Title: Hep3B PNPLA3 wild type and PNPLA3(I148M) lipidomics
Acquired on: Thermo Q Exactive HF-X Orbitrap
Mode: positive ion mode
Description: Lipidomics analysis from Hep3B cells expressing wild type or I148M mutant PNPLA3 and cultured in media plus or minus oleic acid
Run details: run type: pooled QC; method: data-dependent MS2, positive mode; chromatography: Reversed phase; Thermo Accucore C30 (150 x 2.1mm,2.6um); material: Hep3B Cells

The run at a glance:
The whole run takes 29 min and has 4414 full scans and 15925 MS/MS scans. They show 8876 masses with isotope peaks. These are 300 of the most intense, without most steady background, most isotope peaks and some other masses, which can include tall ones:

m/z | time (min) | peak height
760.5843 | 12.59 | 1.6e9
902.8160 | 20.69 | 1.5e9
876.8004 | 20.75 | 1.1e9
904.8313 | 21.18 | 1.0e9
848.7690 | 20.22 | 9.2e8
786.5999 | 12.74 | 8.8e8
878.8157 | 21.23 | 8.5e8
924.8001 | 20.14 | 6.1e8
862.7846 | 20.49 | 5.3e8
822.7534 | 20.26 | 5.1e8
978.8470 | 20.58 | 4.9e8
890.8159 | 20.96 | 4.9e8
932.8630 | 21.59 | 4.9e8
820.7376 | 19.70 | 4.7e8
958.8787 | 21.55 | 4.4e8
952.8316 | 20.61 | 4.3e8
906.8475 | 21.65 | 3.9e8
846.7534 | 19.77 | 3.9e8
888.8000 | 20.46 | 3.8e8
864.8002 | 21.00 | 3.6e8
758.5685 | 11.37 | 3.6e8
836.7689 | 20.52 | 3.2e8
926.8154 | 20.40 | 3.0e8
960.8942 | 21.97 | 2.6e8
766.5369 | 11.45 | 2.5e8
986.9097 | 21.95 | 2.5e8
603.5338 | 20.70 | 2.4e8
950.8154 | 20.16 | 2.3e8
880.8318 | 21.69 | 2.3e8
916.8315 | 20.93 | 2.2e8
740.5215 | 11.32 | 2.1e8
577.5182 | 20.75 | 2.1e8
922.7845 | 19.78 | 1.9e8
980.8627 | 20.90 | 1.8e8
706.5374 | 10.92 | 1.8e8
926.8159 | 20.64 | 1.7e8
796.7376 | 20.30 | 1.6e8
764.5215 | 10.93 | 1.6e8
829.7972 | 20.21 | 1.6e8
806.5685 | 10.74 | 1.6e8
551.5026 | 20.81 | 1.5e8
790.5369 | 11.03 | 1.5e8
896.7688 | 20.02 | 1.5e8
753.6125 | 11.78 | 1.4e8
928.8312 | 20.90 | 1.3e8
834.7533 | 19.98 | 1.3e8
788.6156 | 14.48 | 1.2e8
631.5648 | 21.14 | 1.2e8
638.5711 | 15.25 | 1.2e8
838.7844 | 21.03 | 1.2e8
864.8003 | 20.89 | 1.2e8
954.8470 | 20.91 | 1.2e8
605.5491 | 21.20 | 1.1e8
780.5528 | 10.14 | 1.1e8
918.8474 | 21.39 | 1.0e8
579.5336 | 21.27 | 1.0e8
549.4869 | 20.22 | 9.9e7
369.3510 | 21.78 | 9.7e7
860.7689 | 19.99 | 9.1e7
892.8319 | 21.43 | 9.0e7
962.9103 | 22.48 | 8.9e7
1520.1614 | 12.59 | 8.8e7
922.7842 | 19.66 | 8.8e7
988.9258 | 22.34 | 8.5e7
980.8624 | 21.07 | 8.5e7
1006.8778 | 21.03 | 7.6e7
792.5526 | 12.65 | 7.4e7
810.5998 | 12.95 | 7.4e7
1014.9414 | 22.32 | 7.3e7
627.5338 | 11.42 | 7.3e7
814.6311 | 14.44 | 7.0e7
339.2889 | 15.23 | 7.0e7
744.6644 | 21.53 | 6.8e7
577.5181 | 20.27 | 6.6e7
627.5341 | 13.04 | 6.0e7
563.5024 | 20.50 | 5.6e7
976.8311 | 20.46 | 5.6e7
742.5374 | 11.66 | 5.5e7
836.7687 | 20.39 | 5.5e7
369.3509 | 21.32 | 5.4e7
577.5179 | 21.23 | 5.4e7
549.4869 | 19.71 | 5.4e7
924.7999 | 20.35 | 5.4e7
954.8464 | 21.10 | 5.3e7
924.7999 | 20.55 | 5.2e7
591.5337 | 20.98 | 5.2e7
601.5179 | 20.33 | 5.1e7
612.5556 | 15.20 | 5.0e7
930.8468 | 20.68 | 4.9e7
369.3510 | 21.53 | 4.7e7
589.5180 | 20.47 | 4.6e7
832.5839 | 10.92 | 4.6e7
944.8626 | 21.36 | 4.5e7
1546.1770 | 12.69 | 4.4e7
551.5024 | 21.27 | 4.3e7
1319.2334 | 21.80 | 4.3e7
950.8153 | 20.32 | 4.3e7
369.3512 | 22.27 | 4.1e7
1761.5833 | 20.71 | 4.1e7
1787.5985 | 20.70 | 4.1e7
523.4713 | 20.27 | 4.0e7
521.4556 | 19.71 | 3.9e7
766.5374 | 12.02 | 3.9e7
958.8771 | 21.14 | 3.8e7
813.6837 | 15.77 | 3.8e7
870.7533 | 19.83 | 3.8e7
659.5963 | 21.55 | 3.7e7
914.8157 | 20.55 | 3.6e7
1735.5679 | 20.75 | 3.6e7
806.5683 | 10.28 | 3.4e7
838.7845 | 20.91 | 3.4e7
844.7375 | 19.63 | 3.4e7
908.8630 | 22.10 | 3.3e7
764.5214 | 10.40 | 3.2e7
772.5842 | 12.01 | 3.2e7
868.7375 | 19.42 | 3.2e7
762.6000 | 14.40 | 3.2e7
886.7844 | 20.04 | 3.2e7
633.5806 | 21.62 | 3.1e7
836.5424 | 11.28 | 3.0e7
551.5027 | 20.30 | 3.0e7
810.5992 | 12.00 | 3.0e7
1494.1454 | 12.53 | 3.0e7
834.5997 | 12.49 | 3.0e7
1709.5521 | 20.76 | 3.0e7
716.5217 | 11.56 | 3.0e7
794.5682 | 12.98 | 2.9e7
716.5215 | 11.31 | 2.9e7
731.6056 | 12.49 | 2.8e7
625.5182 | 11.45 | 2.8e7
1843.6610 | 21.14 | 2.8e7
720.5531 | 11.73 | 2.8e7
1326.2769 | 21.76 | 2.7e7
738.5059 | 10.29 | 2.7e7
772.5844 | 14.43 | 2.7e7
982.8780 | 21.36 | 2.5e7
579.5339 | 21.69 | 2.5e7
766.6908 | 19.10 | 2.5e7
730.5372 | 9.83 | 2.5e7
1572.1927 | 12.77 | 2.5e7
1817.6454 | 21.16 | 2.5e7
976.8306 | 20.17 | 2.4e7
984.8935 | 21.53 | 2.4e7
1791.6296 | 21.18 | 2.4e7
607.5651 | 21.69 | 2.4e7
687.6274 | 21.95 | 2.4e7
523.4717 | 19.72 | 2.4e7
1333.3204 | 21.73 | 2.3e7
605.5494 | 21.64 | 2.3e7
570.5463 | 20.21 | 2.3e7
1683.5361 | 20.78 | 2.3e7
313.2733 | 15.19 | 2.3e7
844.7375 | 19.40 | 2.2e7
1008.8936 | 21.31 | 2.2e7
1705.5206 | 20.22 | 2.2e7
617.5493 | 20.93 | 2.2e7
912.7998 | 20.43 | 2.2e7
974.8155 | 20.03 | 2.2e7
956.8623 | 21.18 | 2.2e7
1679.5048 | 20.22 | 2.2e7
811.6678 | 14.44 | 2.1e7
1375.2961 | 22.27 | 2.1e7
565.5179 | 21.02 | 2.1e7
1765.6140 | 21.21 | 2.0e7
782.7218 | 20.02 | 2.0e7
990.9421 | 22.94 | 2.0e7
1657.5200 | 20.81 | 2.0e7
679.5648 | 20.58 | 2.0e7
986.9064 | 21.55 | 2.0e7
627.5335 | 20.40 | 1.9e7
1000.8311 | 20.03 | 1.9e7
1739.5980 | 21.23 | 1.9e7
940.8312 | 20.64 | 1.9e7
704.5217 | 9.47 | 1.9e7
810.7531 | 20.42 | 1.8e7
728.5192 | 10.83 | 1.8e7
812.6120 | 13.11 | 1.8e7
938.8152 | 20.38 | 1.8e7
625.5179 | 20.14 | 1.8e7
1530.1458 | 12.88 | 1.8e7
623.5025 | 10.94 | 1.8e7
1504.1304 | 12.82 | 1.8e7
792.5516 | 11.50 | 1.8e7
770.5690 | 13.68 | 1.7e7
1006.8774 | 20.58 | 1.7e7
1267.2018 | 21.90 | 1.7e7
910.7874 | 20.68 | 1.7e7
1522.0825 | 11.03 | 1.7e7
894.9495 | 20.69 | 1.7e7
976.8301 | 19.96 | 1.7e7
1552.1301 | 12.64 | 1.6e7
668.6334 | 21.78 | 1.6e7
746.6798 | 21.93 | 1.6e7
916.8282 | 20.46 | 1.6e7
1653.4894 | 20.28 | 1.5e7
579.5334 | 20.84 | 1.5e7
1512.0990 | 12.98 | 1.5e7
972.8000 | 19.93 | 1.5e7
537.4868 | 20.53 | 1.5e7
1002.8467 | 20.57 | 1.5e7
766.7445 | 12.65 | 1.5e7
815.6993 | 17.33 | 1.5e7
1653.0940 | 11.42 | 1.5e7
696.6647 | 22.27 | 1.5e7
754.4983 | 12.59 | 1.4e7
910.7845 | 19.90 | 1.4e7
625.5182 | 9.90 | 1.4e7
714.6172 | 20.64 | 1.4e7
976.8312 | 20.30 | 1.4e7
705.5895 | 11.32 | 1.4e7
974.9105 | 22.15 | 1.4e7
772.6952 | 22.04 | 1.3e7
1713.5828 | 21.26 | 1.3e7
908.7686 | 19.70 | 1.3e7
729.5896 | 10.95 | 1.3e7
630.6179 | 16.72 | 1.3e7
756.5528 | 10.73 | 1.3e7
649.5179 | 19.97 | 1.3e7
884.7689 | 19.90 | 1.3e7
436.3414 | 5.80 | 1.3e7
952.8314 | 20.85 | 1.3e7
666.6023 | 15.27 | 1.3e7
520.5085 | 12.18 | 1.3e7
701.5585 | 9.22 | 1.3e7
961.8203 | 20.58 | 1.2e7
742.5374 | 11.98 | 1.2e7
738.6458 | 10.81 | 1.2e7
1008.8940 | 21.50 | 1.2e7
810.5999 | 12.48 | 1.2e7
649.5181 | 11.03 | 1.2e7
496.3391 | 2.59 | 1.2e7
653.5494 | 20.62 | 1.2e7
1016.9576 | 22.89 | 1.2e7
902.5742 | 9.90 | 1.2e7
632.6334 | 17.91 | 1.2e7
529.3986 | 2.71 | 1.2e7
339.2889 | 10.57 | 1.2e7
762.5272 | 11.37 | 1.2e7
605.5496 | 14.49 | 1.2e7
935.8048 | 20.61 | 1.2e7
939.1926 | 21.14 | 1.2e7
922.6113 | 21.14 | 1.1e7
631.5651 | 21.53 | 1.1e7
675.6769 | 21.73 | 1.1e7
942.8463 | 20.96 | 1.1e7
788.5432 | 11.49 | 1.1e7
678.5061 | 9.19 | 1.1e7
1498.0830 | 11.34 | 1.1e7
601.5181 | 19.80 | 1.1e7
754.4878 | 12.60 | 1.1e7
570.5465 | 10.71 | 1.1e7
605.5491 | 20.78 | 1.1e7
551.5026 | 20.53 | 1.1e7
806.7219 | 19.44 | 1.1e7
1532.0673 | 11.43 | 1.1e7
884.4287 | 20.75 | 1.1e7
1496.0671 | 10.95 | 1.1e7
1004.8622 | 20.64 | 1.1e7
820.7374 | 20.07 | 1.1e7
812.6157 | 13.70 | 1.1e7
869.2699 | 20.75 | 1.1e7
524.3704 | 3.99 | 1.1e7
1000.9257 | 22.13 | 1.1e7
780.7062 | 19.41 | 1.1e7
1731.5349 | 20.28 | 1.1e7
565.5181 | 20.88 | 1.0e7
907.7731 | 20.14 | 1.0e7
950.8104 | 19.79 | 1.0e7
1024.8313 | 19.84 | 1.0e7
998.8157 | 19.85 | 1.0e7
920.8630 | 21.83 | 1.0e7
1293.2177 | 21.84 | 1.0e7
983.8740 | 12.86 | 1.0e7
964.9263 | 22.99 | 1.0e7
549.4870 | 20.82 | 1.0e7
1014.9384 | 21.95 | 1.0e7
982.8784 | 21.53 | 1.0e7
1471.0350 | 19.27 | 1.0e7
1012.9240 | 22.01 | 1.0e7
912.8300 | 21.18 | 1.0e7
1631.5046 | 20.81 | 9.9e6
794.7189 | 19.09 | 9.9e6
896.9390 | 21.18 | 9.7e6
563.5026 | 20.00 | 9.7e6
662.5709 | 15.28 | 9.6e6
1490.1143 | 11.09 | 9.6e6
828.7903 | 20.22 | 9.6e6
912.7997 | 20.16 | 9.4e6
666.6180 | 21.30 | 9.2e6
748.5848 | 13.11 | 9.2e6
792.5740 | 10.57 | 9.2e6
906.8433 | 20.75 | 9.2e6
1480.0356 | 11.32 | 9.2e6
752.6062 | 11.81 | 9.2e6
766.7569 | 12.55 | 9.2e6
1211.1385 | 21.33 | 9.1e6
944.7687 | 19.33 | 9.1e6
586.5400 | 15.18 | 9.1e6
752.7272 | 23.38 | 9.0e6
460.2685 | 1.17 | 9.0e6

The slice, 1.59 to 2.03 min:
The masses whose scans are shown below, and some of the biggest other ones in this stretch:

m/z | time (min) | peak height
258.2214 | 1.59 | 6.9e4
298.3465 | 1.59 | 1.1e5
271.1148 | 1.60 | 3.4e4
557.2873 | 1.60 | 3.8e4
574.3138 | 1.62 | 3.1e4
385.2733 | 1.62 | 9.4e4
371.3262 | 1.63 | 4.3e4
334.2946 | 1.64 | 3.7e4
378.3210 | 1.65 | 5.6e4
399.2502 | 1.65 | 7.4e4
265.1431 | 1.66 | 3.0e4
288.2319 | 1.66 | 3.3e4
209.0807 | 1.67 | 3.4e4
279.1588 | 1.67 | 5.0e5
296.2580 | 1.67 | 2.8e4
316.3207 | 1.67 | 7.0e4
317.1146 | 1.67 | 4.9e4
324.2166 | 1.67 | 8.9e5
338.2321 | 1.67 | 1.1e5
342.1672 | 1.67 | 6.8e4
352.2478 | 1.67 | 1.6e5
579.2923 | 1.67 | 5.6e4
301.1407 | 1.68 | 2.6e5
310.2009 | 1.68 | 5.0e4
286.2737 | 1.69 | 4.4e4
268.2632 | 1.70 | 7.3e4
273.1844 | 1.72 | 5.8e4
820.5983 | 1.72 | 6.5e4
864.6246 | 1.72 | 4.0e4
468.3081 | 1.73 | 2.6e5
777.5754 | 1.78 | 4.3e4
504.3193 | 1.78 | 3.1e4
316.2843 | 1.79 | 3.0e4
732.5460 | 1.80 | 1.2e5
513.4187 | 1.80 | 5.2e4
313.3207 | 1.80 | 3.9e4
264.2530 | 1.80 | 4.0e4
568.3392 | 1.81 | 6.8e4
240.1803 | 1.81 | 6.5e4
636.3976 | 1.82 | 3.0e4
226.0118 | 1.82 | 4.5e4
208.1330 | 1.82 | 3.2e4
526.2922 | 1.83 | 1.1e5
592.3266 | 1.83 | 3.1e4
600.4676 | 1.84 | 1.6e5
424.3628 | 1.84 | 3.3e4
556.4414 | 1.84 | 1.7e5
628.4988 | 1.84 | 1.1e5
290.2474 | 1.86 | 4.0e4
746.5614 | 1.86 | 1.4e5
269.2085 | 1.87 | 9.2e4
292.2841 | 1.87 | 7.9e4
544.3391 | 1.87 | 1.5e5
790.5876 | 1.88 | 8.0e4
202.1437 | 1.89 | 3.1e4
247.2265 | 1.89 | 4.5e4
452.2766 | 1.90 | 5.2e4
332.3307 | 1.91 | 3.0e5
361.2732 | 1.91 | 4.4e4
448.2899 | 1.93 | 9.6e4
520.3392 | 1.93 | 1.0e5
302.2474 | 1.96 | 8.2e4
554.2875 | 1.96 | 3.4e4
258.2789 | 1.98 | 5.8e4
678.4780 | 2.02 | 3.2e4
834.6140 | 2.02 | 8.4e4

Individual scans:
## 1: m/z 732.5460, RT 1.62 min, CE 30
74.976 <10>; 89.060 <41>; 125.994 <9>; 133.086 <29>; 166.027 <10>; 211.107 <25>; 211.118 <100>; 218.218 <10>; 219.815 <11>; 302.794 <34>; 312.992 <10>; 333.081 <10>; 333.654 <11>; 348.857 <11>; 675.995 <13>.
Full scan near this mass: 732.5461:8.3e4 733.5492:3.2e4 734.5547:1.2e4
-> Tentative composition C36H78NO13+. Confidence 0.53.
Possible structures for C36H74O13 [M+NH4]+ (probability): CCCCCCCCCCCCOCCOCCOCCOCCOCCOCCOCCOCCOCCOCCOCCOCCO, p=0.37; something else, p=0.63
Fragment ions: m/z 211.118 C8H19O6+; m/z 166.027 C8H6O4+•; m/z 133.086 C6H13O3+; m/z 89.060 C4H9O2+

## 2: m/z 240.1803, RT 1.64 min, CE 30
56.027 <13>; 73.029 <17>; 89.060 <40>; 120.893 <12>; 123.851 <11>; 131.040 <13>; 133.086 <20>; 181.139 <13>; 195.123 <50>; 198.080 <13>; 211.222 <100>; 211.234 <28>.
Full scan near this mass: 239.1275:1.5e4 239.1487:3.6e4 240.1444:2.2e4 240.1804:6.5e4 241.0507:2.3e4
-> Tentative composition C10H26NO5+. This spectrum alone may not be enough to confirm it. Much of the strong signal is not assigned to this ion.

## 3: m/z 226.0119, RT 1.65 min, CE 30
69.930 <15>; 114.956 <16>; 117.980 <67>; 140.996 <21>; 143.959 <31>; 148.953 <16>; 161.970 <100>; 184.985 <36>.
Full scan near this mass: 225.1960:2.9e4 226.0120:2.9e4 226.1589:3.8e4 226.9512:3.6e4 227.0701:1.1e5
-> Reads as inorganic or metal-containing ion. Confidence 0.80. The spectrum may be mixed.

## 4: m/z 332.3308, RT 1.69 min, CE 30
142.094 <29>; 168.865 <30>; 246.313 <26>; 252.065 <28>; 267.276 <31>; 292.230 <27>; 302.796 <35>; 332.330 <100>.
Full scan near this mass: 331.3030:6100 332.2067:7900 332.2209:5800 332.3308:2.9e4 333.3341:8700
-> Composition C23H42N+; not identified further. This scan alone may not settle the call. Much of the strong signal is not assigned to this ion. The spectrum may be mixed.

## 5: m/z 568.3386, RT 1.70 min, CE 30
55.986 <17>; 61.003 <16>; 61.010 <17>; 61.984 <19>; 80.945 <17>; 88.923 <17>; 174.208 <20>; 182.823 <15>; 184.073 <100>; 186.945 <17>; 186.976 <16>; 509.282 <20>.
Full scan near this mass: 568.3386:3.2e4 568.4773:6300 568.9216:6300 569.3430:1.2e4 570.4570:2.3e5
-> Tentatively the lipid LPC 22:6 (C30H50NO7P, [M+H]+). Much of the strong signal is not assigned to this ion.

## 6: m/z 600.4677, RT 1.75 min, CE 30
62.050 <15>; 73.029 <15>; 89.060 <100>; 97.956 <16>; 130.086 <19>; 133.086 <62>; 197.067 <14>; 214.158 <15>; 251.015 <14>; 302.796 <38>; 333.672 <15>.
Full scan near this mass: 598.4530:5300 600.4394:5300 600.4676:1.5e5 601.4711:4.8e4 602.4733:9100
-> Likely Polidocanol, CCCCCCCCCCCCOCCOCCOCCOCCOCCOCCOCCOCCOCCO or a close isomer (C30H62O10, [M+NH4]+). Confidence 0.71.
Possible structures for C30H62O10 [M+NH4]+ (probability): Polidocanol, CCCCCCCCCCCCOCCOCCOCCOCCOCCOCCOCCOCCOCCO, p=0.47; CCCCCCOCCOCCOCCOCCOCCOCCOCCOCCOCCOCCCCCC, p=0.04; something else, p=0.49
Fragment ions: m/z 197.067 C6H13O7+; m/z 133.086 C6H13O3+; m/z 89.060 C4H9O2+; m/z 73.029 C3H5O2+

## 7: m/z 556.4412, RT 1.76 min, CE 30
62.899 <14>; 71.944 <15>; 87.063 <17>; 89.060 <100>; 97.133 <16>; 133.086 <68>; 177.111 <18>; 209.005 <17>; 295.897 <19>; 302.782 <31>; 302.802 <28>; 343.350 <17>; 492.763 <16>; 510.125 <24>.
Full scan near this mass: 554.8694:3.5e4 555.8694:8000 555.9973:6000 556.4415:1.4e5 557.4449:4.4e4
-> Tentatively Octaethylene glycol monododecyl ether, CCCCCCCCCCCCOCCOCCOCCOCCOCCOCCOCCOCCO or a related isomer (C28H58O9, [M+NH4]+).

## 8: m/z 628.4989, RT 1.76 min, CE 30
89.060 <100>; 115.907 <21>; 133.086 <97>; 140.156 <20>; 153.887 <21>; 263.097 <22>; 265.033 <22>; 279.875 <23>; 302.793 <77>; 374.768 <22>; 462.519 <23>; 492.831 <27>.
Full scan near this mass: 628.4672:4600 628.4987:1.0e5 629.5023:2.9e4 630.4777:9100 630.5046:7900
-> Likely formula C32H66O10 ([M+NH4]+, ion C32H70NO10+).

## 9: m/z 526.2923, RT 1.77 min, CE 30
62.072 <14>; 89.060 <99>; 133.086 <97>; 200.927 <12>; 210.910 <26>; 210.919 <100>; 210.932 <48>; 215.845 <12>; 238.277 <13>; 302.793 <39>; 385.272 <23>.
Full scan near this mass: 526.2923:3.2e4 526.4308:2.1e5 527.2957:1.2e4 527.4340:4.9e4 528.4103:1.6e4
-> No confident match or formula. The spectrum may be mixed.

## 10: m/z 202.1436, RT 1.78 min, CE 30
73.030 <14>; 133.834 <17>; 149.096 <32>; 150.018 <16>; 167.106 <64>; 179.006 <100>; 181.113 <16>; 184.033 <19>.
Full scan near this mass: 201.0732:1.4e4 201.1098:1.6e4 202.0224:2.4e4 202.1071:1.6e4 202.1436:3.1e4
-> Tentative composition C10H20NO3+. This spectrum alone may not be enough to confirm it. The spectrum may be mixed.

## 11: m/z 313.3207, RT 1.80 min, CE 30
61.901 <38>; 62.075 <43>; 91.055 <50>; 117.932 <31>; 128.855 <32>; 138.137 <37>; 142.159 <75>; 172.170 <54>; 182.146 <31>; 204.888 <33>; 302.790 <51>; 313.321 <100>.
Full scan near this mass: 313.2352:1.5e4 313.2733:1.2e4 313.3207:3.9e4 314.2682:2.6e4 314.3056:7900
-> Tentative composition C19H41N2O+. This spectrum alone may not be enough to confirm it.

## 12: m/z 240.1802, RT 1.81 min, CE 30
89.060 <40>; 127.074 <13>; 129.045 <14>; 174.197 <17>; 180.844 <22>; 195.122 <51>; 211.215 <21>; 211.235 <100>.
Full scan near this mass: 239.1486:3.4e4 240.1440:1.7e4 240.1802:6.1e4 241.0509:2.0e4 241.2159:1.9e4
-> Neutral losses: C2H7N to 195.122.

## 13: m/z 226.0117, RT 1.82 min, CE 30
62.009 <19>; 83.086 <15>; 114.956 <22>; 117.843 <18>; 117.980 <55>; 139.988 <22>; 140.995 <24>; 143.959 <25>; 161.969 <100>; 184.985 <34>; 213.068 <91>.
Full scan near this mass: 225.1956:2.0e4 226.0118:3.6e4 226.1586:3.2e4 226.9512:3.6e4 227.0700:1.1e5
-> Reads as inorganic or metal-containing ion. Confidence 0.80. The spectrum may be mixed.

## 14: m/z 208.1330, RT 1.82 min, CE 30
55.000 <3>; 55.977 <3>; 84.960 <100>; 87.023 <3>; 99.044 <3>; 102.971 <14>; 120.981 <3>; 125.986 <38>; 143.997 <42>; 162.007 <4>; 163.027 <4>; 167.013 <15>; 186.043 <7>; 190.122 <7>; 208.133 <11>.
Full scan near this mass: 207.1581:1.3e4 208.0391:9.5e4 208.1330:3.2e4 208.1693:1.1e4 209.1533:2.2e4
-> Tentative composition C12H18NO2+. This spectrum alone may not be enough to confirm it. Much of the strong signal is not assigned to this ion. The spectrum may be mixed.

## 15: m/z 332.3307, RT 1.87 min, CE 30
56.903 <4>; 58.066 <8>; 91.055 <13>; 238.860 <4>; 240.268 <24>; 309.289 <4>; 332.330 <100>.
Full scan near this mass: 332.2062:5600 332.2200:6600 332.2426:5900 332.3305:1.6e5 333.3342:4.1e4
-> Benzyl-dimethyl-tetradecylammonium, CCCCCCCCCCCCCC[N+](C)(C)Cc1ccccc1 or a close isomer (C23H42N, [M]+).

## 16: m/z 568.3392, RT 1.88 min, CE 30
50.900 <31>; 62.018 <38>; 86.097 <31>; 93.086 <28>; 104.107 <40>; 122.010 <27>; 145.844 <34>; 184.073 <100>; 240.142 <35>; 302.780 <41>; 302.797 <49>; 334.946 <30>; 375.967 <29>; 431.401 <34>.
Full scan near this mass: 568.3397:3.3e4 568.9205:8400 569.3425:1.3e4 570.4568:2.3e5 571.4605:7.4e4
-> LPC 22:6, C30H50NO7P, [M+H]+; lysophosphatidylcholine by its class-specific fragments. Double-bond position and branching are not determined.
Fragment ions: m/z 184.073 C5H15NO4P+; m/z 104.107 C5H14NO+; m/z 86.097 C5H12N+

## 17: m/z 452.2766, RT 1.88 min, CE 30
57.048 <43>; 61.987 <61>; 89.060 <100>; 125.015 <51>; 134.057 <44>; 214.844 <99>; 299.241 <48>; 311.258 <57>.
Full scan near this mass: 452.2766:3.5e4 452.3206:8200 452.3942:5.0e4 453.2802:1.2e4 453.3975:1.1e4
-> Tentatively the lipid LPE 16:1 (C21H42NO7P, [M+H]+). Confidence 0.57. The spectrum may be mixed.
Fragment ions: m/z 311.258 C19H35O3+; m/z 89.060 C4H9O2+

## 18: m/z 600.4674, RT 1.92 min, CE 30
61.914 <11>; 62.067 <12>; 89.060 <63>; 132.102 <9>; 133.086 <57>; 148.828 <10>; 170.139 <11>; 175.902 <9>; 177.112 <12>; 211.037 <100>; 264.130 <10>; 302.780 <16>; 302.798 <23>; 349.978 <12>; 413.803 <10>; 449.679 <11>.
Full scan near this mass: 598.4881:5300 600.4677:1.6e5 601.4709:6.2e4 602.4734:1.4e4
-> Composition C30H66NO10+; not identified further. Much of the strong signal is not assigned to this ion.

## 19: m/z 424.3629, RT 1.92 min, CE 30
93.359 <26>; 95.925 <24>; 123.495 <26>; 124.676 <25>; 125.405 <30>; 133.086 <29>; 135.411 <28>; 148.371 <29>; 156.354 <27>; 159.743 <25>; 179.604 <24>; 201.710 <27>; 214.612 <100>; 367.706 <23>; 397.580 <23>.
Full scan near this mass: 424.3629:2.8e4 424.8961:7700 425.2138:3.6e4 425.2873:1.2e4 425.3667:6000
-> Tentative composition C22H50NO6+. Much of the strong signal is not assigned to this ion.

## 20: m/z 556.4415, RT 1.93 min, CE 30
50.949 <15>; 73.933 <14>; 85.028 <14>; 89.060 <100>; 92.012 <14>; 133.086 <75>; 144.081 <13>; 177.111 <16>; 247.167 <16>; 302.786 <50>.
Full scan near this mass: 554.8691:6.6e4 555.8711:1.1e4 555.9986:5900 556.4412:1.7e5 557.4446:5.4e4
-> Likely formula C28H58O9 ([M+NH4]+, ion C28H62NO9+). This scan alone may not settle the call. Confidence 0.75.
Possible structures for C28H58O9 [M+NH4]+ (probability): Octaethylene glycol monododecyl ether, CCCCCCCCCCCCOCCOCCOCCOCCOCCOCCOCCOCCO, p=0.32; something else, p=0.68
Fragment ions: m/z 133.086 C6H13O3+; m/z 89.060 C4H9O2+; m/z 85.028 C4H5O2+

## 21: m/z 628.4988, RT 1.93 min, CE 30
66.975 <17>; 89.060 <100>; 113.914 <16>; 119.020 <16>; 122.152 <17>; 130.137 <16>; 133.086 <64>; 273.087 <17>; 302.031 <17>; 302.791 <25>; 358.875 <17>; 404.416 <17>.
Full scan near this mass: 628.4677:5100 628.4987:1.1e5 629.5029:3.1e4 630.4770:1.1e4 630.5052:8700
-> Likely formula C32H66O10 ([M+NH4]+, ion C32H70NO10+).

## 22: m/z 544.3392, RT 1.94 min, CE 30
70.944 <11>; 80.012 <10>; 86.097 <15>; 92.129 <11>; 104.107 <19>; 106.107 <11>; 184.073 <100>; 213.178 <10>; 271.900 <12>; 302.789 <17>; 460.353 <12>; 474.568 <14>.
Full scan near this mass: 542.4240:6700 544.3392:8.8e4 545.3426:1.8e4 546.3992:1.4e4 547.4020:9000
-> Lipid: LPC 20:4 (C28H50NO7P, [M+H]+). Double-bond position and branching are not determined.
Fragment ions: m/z 184.073 C5H15NO4P+; m/z 104.107 C5H14NO+; m/z 86.097 C5H12N+

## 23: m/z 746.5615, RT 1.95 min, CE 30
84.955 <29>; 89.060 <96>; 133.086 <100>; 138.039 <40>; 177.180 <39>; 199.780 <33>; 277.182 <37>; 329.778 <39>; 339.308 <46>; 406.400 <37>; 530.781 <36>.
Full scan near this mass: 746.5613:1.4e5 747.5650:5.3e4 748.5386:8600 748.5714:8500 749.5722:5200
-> Tentative composition C37H80NO13+.

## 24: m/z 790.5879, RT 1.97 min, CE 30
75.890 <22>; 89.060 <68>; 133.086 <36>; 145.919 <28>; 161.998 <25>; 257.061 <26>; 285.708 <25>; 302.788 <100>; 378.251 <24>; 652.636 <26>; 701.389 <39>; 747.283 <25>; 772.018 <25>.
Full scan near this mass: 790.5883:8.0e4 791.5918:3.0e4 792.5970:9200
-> Not annotated.

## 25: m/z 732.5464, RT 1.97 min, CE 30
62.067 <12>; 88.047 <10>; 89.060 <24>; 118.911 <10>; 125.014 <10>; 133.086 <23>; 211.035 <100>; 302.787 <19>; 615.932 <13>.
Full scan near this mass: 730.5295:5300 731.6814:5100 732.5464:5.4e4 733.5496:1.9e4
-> Tentative composition C36H78NO13+. This scan alone may not settle the call. Much of the strong signal is not assigned to this ion.

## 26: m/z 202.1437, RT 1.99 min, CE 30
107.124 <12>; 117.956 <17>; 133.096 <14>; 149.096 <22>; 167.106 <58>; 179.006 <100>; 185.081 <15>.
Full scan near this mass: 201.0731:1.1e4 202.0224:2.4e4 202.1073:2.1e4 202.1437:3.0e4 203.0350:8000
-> Tentative composition C10H20NO3+. This spectrum alone may not be enough to confirm it. Much of the strong signal is not assigned to this ion. The spectrum may be mixed.

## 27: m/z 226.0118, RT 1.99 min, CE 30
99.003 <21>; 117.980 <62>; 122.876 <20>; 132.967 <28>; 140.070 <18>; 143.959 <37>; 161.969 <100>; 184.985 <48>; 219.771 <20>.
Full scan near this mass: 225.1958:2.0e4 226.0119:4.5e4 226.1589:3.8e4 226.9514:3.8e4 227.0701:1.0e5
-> Reads as inorganic or metal-containing ion. Confidence 0.80. The spectrum may be mixed.

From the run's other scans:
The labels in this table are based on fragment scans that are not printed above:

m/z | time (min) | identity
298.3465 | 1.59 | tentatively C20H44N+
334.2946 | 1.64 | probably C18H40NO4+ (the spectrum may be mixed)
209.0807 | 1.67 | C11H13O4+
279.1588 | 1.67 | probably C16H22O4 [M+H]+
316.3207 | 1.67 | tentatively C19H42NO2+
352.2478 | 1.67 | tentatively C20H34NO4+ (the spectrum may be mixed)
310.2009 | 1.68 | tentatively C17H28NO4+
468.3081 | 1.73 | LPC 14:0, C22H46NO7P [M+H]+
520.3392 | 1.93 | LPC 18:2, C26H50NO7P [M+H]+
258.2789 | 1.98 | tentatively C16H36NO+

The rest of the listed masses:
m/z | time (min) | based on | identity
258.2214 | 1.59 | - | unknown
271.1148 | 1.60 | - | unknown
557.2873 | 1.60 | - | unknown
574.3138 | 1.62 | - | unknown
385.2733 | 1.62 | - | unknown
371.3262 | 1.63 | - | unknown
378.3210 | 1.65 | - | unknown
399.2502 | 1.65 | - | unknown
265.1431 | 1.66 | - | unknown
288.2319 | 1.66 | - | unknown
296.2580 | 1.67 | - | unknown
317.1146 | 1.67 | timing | probably [M+K]+ of the molecule that gives 279.1588 (C16H22O4)
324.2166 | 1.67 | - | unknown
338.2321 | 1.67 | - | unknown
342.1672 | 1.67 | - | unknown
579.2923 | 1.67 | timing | probably [2M+Na]+ of the molecule that gives 279.1588 (C16H22O4)
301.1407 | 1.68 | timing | probably [M+Na]+ of the molecule that gives 279.1588 (C16H22O4)
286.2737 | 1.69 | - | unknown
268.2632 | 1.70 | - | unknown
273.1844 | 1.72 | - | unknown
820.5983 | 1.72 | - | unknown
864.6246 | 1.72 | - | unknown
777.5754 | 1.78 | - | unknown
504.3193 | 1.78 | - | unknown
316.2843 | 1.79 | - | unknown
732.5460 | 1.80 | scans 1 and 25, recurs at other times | tentatively C36H78NO13+ (perhaps background, or a peak's tail)
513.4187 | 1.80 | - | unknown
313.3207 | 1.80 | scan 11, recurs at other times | tentatively C19H41N2O+ (perhaps background, or a peak's tail)
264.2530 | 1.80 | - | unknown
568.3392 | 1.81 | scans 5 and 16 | LPC 22:6, C30H50NO7P [M+H]+
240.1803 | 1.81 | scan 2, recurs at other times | tentatively C10H26NO5+ (the spectrum may be mixed) (perhaps background, or a peak's tail)
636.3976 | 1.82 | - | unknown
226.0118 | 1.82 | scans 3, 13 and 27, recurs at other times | probably an inorganic or metal-containing ion (perhaps background, or a peak's tail)
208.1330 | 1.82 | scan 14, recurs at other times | tentatively C12H18NO2+ (the spectrum may be mixed) (perhaps background, or a peak's tail)
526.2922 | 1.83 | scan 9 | unknown
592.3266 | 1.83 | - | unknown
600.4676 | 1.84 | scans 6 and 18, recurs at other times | likely Polidocanol or an isomer, C30H62O10 [M+NH4]+, usually a lab contaminant (perhaps background, or a peak's tail)
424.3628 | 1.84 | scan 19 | tentatively C22H50NO6+ (the spectrum may be mixed)
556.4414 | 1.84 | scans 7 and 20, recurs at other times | tentatively Octaethylene glycol monododecyl ether or an isomer, C28H58O9 [M+NH4]+, usually a lab contaminant (perhaps background, or a peak's tail)
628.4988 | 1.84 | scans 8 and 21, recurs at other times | probably C32H66O10 [M+NH4]+ (perhaps background, or a peak's tail)
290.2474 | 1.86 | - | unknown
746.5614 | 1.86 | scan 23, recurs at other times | tentatively C37H80NO13+ (perhaps background, or a peak's tail)
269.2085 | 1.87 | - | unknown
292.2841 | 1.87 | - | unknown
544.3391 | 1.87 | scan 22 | LPC 20:4, C28H50NO7P [M+H]+
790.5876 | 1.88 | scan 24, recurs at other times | unknown (perhaps background, or a peak's tail)
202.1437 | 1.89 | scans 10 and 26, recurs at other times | tentatively C10H20NO3+ (the spectrum may be mixed) (perhaps background, or a peak's tail)
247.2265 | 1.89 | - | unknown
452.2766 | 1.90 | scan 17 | tentatively LPE 16:1, C21H42NO7P [M+H]+ (the spectrum may be mixed)
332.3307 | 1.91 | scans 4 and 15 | likely Benzyl-dimethyl-tetradecylammonium or an isomer, C23H42N [M]+, usually a lab contaminant
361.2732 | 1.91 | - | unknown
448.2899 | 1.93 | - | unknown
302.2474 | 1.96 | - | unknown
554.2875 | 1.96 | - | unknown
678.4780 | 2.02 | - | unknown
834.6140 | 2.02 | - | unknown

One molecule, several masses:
- At 1.67 min, 4 masses probably come from one molecule, C16H22O4: 279.1588 [M+H]+, 301.1407 [M+Na]+, 317.1146 [M+K]+ and 579.2923 [2M+Na]+.